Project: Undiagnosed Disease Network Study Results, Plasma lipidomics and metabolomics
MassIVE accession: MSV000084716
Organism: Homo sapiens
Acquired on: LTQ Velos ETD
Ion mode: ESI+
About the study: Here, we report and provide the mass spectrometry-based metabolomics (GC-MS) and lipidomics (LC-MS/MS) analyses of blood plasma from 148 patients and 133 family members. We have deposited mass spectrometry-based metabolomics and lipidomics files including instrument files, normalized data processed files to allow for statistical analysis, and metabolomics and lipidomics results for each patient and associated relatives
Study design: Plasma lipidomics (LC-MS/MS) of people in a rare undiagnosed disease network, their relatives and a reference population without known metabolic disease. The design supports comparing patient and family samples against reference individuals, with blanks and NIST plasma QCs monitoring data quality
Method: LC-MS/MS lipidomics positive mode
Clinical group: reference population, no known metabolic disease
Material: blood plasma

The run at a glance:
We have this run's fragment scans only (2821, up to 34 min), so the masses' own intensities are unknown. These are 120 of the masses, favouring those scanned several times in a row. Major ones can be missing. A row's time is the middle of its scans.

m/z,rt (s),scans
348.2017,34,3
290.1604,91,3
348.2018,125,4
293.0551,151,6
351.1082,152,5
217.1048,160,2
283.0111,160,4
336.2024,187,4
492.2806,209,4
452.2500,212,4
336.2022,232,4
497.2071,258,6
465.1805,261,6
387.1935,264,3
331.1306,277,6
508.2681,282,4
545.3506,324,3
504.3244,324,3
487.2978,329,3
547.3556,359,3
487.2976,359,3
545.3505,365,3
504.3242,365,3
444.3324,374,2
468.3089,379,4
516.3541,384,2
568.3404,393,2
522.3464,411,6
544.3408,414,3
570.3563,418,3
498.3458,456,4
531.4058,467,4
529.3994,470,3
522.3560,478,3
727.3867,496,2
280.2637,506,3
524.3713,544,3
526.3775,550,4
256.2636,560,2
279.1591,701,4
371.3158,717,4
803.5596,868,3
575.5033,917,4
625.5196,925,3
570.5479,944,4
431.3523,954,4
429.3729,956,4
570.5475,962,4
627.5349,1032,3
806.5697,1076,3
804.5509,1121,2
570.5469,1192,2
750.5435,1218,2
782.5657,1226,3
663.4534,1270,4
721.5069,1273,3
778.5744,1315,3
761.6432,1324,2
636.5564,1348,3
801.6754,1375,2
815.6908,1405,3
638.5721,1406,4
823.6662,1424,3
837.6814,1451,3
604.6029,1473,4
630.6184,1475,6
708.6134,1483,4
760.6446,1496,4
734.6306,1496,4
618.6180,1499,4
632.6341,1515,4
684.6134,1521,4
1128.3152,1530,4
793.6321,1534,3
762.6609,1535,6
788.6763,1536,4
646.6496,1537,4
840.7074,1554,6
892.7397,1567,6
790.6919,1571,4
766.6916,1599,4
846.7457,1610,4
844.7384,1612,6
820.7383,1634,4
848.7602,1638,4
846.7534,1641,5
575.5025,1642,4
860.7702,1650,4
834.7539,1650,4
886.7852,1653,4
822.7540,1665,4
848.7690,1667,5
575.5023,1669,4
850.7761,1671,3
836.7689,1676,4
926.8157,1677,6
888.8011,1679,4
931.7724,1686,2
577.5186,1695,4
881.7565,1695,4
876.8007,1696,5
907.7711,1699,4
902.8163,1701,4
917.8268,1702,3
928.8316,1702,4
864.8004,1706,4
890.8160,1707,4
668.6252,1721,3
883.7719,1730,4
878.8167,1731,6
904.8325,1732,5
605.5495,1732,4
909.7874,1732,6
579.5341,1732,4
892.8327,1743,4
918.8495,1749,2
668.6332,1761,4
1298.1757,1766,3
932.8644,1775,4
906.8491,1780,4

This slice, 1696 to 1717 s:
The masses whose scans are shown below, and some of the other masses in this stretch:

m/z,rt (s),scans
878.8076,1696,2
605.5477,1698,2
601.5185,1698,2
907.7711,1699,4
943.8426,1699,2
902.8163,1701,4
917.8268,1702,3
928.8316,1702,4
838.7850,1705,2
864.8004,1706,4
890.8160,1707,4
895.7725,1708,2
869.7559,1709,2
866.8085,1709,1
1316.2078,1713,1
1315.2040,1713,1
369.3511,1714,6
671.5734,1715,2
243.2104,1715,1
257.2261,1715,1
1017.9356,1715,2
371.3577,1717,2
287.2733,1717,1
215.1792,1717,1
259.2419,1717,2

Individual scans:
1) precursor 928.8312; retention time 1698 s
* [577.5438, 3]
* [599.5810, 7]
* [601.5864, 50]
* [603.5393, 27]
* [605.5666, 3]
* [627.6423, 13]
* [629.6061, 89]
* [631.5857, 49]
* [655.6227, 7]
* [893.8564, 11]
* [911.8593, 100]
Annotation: Best ion formula, uncertain: C59H110NO6+. This scan alone may not settle the call.

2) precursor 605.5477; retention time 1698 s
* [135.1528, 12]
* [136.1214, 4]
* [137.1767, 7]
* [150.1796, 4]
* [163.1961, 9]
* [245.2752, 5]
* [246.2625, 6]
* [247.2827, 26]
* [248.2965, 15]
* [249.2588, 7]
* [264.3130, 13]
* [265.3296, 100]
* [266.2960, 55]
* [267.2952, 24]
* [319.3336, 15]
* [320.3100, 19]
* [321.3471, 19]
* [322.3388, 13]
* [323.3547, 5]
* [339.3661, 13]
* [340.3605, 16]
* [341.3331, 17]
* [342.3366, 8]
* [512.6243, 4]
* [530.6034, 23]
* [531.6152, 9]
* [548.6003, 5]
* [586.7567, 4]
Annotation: The ion is C39H73O4+. This scan alone may not settle the call.

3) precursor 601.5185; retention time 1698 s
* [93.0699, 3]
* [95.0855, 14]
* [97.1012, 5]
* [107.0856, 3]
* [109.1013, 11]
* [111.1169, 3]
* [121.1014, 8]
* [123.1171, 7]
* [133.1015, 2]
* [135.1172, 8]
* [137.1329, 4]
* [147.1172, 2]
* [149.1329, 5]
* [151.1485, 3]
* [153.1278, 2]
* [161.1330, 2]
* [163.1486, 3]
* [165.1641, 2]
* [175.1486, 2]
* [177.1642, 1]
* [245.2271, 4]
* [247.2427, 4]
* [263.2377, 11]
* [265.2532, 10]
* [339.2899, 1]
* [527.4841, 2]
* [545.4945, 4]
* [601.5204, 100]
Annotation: Best ion formula, uncertain: C39H69O4+.
Annotated peaks:
- 93.0699 C7H9+
- 95.0855 C7H11+
- 97.1012 C7H13+
- 107.0856 C8H11+
- 109.1013 C8H13+
- 111.1169 C8H15+
- 121.1014 C9H13+
- 123.1171 C9H15+
- 133.1015 C10H13+
- 135.1172 C10H15+
- 137.1329 C10H17+
- 147.1172 C11H15+
- 149.1329 C11H17+
- 151.1485 C11H19+
- 153.1278 C10H17O+
- 161.1330 C12H17+
- 163.1486 C12H19+
- 165.1641 C12H21+
- 175.1486 C13H19+
- 177.1642 C13H21+
- 245.2271 C18H29+
- 247.2427 C18H31+
- 263.2377 C18H31O+
- 265.2532 C18H33O+
- 339.2899 C21H39O3+
- 527.4841 C36H63O2+
- 545.4945 C36H65O3+
- 601.5204 C39H69O4+ precursor

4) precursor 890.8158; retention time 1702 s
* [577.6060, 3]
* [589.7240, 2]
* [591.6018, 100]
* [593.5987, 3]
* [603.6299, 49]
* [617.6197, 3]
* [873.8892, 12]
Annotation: Best ion formula, uncertain: C56H108NO6+. This scan alone may not settle the call.

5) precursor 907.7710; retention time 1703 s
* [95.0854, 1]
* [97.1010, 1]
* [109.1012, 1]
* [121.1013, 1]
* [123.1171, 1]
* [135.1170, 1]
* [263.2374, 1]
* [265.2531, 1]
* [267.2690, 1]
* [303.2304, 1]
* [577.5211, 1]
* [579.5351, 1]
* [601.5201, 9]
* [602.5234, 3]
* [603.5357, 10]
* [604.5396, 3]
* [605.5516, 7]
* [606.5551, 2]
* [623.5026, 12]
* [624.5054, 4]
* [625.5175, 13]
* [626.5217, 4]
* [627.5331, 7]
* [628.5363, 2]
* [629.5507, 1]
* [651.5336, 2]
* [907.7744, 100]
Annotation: Ion C57H104NaO6+, likely [M+Na]+ of C57H104O6; structure open. Class: Glycerolipids.
Annotated peaks:
- 95.0854 C7H11+
- 97.1010 C7H13+
- 109.1012 C8H13+
- 121.1013 C9H13+
- 123.1171 C9H15+
- 135.1170 C10H15+
- 263.2374 C18H31O+
- 265.2531 C18H33O+
- 267.2690 C18H35O+
- 303.2304 C18H32NaO2+
- 577.5211 C37H69O4+
- 601.5201 C39H69O4+
- 603.5357 C39H71O4+
- 605.5516 C39H73O4+
- 623.5026 C39H68NaO4+
- 651.5336 C41H72NaO4+
- 907.7744 C57H104NaO6+ precursor

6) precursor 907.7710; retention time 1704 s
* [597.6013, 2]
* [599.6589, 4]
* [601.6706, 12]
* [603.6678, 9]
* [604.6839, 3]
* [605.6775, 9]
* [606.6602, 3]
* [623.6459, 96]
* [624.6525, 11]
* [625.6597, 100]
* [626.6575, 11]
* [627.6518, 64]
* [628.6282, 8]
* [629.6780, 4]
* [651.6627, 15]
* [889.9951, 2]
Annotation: The ion is C57H104NaO6+. This scan alone may not settle the call.

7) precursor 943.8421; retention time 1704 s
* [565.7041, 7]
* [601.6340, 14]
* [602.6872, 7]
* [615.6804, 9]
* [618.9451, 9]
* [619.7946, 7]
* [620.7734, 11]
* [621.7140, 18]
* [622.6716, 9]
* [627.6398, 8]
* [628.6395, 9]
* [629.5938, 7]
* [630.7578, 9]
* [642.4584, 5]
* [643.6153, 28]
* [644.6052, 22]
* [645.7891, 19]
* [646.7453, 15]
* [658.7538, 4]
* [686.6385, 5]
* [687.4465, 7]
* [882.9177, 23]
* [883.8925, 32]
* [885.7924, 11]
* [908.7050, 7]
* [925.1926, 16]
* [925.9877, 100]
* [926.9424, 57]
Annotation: Best ion formula, uncertain: C59H111N2O6+. This ion alone may not settle the call.

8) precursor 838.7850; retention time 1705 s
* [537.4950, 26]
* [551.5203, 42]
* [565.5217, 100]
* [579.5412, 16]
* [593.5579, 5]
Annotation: Best ion formula, uncertain: C52H104NO6+.
Annotated peaks:
- 565.5217 C36H69O4+

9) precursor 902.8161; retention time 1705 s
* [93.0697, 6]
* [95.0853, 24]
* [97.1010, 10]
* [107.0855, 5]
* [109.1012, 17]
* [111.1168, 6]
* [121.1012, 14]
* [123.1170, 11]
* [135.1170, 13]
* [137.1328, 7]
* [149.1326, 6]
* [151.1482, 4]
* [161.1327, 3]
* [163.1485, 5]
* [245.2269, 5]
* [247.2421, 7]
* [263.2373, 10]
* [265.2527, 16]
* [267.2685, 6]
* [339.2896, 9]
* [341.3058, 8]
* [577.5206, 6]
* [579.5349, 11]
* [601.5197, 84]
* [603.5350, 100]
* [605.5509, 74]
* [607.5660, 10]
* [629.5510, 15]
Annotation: Appears at about the same time as scan 5, and the two masses fit one molecule, C57H104O6, as [M+Na]+ there and [M+NH4]+ here. Lipid: TG 54:3 (C57H104O6, [M+NH4]+).
Annotated peaks:
- 93.0697 C7H9+
- 95.0853 C7H11+
- 97.1010 C7H13+
- 107.0855 C8H11+
- 109.1012 C8H13+
- 111.1168 C8H15+
- 121.1012 C9H13+
- 123.1170 C9H15+
- 135.1170 C10H15+
- 137.1328 C10H17+
- 149.1326 C11H17+
- 151.1482 C11H19+
- 163.1485 C12H19+
- 245.2269 C18H29+
- 247.2421 C18H31+
- 263.2373 C18H31O+
- 265.2527 C18H33O+
- 267.2685 C18H35O+
- 339.2896 C21H39O3+
- 341.3058 C21H41O3+
- 577.5206 C37H69O4+
- 579.5349 C37H71O4+
- 601.5197 C39H69O4+
- 603.5350 C39H71O4+
- 605.5509 C39H73O4+
- 607.5660 C39H75O4+
- 629.5510 C41H73O4+

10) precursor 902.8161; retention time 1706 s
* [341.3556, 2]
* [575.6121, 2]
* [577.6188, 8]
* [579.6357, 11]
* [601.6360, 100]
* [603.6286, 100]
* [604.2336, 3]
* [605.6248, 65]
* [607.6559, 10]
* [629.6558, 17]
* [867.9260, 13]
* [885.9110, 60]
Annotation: Elutes with scan 5, and the two masses fit one molecule, C57H104O6, as [M+Na]+ there and [M+NH4]+ here. The ion is then C57H108NO6+.

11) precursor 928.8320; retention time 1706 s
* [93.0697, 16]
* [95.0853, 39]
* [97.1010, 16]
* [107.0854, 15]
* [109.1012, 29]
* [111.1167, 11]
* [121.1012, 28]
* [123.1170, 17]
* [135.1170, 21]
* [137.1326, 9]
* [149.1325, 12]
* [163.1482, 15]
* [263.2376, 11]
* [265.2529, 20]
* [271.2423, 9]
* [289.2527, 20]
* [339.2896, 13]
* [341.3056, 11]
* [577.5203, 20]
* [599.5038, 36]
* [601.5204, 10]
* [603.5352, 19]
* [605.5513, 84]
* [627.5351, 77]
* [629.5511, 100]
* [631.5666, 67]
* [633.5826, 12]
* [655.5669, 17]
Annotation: triacylglycerol; TG 56:4; C59H106O6; [M+NH4]+.
Annotated peaks:
- 93.0697 C7H9+
- 95.0853 C7H11+
- 97.1010 C7H13+
- 107.0854 C8H11+
- 109.1012 C8H13+
- 111.1167 C8H15+
- 121.1012 C9H13+
- 123.1170 C9H15+
- 135.1170 C10H15+
- 137.1326 C10H17+
- 149.1325 C11H17+
- 163.1482 C12H19+
- 263.2376 C18H31O+
- 265.2529 C18H33O+
- 271.2423 C20H31+
- 289.2527 C20H33O+
- 339.2896 C21H39O3+
- 341.3056 C21H41O3+
- 577.5203 C37H69O4+
- 599.5038 C39H67O4+
- 601.5204 C39H69O4+
- 603.5352 C39H71O4+
- 605.5513 C39H73O4+
- 627.5351 C41H71O4+
- 629.5511 C41H73O4+
- 631.5666 C41H75O4+
- 633.5826 C41H77O4+
- 655.5669 C43H75O4+

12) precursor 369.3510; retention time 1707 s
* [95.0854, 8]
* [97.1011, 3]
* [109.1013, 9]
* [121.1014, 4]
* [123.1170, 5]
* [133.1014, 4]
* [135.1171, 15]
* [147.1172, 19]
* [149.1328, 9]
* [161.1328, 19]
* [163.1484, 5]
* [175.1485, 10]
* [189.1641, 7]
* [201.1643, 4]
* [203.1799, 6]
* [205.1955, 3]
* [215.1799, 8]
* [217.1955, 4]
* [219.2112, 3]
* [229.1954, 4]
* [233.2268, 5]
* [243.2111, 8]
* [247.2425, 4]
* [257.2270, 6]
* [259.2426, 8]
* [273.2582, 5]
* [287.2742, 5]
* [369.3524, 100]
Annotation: The ion is C27H45+. Class: Steroids and steroid derivatives.
Annotated peaks:
- 95.0854 C7H11+
- 97.1011 C7H13+
- 109.1013 C8H13+
- 121.1014 C9H13+
- 123.1170 C9H15+
- 133.1014 C10H13+
- 135.1171 C10H15+
- 147.1172 C11H15+
- 149.1328 C11H17+
- 161.1328 C12H17+
- 163.1484 C12H19+
- 175.1485 C13H19+
- 189.1641 C14H21+
- 201.1643 C15H21+
- 203.1799 C15H23+
- 205.1955 C15H25+
- 215.1799 C16H23+
- 217.1955 C16H25+
- 219.2112 C16H27+
- 229.1954 C17H25+
- 233.2268 C17H29+
- 243.2111 C18H27+
- 247.2425 C18H31+
- 257.2270 C19H29+
- 259.2426 C19H31+
- 273.2582 C20H33+
- 287.2742 C21H35+
- 369.3524 C27H45+ precursor

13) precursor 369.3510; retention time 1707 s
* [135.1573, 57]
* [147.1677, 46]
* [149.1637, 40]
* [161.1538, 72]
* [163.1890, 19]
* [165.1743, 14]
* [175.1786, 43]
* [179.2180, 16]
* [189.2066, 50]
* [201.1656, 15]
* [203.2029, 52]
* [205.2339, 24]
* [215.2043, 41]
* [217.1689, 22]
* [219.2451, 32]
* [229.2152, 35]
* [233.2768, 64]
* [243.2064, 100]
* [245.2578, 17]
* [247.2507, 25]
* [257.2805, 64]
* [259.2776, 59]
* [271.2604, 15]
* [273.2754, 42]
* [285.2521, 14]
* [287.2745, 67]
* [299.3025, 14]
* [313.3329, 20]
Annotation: Best ion formula, uncertain: C27H45+. This scan alone may not settle the call. Much of the strong signal is not assigned to this ion.

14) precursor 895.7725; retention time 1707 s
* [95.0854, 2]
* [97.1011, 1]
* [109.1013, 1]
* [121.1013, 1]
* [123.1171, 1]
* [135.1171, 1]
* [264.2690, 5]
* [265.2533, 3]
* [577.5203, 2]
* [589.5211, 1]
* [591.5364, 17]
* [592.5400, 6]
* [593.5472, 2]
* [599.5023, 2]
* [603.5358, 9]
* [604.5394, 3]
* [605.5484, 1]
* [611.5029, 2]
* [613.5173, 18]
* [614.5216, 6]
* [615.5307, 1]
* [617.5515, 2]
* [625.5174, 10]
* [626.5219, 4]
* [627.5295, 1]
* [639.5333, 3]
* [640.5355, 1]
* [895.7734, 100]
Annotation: Ion C56H104NaO6+, likely [M+Na]+ of C56H104O6; structure open. Class: Glycerolipids.
Annotated peaks:
- 95.0854 C7H11+
- 97.1011 C7H13+
- 109.1013 C8H13+
- 121.1013 C9H13+
- 123.1171 C9H15+
- 135.1171 C10H15+
- 265.2533 C18H33O+
- 577.5203 C37H69O4+
- 589.5211 C38H69O4+
- 591.5364 C38H71O4+
- 593.5472 C36H74NaO4+
- 603.5358 C39H71O4+
- 611.5029 C38H68NaO4+
- 615.5307 C38H72NaO4+
- 617.5515 C40H73O4+
- 625.5174 C39H70NaO4+
- 639.5333 C40H72NaO4+
- 895.7734 C56H104NaO6+ precursor

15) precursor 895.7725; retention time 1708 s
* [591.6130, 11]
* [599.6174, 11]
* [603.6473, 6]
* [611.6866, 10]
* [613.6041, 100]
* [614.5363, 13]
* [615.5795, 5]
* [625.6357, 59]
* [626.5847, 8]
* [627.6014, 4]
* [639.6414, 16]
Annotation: The ion is C56H104NaO6+. This scan alone may not settle the call.

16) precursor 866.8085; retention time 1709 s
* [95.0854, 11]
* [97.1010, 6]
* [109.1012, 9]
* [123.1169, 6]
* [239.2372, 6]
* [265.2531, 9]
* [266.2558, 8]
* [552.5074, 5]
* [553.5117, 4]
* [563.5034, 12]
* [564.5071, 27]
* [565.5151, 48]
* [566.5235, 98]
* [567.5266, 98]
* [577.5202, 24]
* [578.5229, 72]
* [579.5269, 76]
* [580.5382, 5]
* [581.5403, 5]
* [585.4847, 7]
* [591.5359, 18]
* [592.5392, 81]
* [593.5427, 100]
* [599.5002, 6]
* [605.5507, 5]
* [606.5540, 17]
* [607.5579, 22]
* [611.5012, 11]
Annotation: The ion is C54H106NO6+. What was isolated is the M+2 isotope of that ion.

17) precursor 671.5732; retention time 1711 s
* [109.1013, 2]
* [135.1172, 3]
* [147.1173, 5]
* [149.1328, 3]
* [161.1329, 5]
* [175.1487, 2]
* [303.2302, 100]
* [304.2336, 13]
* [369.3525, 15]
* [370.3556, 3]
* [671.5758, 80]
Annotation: Tentatively the lipid CE 18:2 (C45H76O2, [M+Na]+).
Annotated peaks:
- 147.1173 C11H15+
- 161.1329 C12H17+
- 303.2302 C18H32NaO2+
- 369.3525 C27H45+
- 671.5758 C45H76NaO2+ precursor

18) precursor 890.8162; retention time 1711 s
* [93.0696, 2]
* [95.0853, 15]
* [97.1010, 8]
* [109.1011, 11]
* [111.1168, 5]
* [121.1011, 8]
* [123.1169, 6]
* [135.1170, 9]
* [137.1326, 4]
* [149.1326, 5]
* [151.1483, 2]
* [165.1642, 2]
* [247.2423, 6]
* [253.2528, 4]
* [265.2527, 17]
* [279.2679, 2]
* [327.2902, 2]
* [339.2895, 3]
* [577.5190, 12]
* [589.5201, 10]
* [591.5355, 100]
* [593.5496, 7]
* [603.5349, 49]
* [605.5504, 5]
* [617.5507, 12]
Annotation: Appears at about the same time as scan 14, and the two masses fit one molecule, C56H104O6, as [M+Na]+ there and [M+NH4]+ here. triacylglycerol; TG 53:2; C56H104O6; [M+NH4]+.
Annotated peaks:
- 95.0853 C7H11+
- 97.1010 C7H13+
- 109.1011 C8H13+
- 111.1168 C8H15+
- 121.1011 C9H13+
- 123.1169 C9H15+
- 135.1170 C10H15+
- 137.1326 C10H17+
- 149.1326 C11H17+
- 247.2423 C18H31+
- 253.2528 C17H33O+
- 265.2527 C18H33O+
- 577.5190 C37H69O4+
- 589.5201 C38H69O4+
- 591.5355 C38H71O4+
- 593.5496 C38H73O4+
- 603.5349 C39H71O4+
- 605.5504 C39H73O4+
- 617.5507 C40H73O4+

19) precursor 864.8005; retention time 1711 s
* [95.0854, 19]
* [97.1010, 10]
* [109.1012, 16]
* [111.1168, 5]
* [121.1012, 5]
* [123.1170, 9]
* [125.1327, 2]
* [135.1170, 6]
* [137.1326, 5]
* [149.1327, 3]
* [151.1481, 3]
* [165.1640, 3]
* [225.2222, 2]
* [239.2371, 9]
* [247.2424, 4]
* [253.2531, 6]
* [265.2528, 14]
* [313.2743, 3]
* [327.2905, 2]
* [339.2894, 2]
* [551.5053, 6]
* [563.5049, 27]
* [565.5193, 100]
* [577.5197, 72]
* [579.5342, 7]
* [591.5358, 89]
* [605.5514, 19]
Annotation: Lipid: TG 51:1 (C54H102O6, [M+NH4]+).
Annotated peaks:
- 95.0854 C7H11+
- 97.1010 C7H13+
- 109.1012 C8H13+
- 111.1168 C8H15+
- 121.1012 C9H13+
- 123.1170 C9H15+
- 135.1170 C10H15+
- 137.1326 C10H17+
- 239.2371 C16H31O+
- 253.2531 C17H33O+
- 265.2528 C18H33O+
- 551.5053 C35H67O4+
- 563.5049 C36H67O4+
- 565.5193 C36H69O4+
- 577.5197 C37H69O4+
- 579.5342 C37H71O4+
- 591.5358 C38H71O4+
- 605.5514 C39H73O4+

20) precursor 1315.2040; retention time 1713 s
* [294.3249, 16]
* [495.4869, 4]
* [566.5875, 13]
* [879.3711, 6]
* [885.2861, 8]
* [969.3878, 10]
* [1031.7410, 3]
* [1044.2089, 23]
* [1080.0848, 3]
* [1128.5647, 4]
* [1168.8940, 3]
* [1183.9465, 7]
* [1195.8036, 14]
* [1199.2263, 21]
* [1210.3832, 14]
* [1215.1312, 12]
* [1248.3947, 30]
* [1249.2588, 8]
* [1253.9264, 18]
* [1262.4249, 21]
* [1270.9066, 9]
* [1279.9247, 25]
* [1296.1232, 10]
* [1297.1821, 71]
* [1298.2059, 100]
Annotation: Best ion formula, uncertain: C90H156NO4+. This ion alone may not settle the call.

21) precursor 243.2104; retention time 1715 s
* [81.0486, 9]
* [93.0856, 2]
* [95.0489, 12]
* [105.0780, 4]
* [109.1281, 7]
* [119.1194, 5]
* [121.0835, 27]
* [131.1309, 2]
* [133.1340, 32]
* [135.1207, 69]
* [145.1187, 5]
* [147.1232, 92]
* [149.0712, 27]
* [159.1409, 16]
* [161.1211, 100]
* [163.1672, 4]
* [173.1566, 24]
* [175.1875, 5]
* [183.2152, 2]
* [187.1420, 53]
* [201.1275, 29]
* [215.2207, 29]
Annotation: The ion is C18H27+. This scan alone may not settle the call. Much of the strong signal is not assigned to this ion.

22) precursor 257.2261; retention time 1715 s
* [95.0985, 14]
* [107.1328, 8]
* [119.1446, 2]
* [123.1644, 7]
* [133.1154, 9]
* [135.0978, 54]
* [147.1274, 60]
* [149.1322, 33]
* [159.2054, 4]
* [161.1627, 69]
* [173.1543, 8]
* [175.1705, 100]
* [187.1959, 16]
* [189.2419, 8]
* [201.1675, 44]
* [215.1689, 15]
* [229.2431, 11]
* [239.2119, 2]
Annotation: The ion is C19H29+. This scan alone may not settle the call. Much of the strong signal is not assigned to this ion.

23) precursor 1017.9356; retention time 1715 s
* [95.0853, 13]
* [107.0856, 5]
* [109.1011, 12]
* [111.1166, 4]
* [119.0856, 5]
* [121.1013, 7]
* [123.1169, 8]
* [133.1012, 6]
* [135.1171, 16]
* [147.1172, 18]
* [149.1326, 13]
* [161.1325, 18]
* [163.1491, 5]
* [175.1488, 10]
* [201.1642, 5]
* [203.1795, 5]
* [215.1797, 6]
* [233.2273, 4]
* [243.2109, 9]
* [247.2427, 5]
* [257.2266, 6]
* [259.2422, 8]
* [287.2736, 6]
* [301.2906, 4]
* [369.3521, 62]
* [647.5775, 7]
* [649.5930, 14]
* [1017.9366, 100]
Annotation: Low-mass fragments fit 161.1325 C12H17+, 149.1326 C11H17+, 147.1172 C11H15+, 135.1171 C10H15+, 133.1012 C10H13+, 123.1169 C9H15+, 121.1013 C9H13+, 119.0856 C9H11+, 111.1166 C8H15+, 109.1011 C8H13+, 107.0856 C8H11+, 95.0853 C7H11+.

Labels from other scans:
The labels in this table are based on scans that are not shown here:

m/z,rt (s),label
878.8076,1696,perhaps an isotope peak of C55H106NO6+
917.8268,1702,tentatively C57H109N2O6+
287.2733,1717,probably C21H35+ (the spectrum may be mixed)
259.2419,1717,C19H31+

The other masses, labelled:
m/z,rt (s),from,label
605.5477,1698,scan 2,probably C39H73O4+
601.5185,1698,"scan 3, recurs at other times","tentatively C39H69O4+ (perhaps background, or a peak's tail)"
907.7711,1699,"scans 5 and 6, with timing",probably [M+Na]+ of the molecule that gives 902.8163 (TG 54:3)
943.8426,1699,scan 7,tentatively C59H111N2O6+
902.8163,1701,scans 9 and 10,"TG 54:3, C57H104O6 [M+NH4]+"
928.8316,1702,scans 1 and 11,"TG 56:4, C59H106O6 [M+NH4]+"
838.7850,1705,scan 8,tentatively C52H104NO6+
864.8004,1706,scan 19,"TG 51:1, C54H102O6 [M+NH4]+"
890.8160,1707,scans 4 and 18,"TG 53:2, C56H104O6 [M+NH4]+"
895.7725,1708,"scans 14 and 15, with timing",probably [M+Na]+ of the molecule that gives 890.8160 (TG 53:2)
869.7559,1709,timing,probably [M+Na]+ of the molecule that gives 864.8004 (TG 51:1)
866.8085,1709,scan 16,perhaps an isotope peak of C54H106NO6+
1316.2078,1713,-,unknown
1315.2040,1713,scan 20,tentatively C90H156NO4+
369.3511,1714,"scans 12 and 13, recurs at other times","C27H45+ (perhaps background, or a peak's tail)"
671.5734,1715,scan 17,"tentatively CE 18:2, C45H76O2 [M+Na]+"
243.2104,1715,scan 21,probably C18H27+ (the spectrum may be mixed)
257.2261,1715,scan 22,probably C19H29+ (the spectrum may be mixed)
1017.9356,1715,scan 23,unknown
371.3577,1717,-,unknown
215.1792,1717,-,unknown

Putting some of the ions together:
- At 1701 s, 2 masses probably come from one molecule, TG 54:3 (C57H104O6): 902.8163 [M+NH4]+ and 907.7711 [M+Na]+.
- At 1706 s, 2 masses probably come from one molecule, TG 51:1 (C54H102O6): 864.8004 [M+NH4]+ and 869.7559 [M+Na]+.
- At 1707 s, 2 masses probably come from one molecule, TG 53:2 (C56H104O6): 890.8160 [M+NH4]+ and 895.7725 [M+Na]+.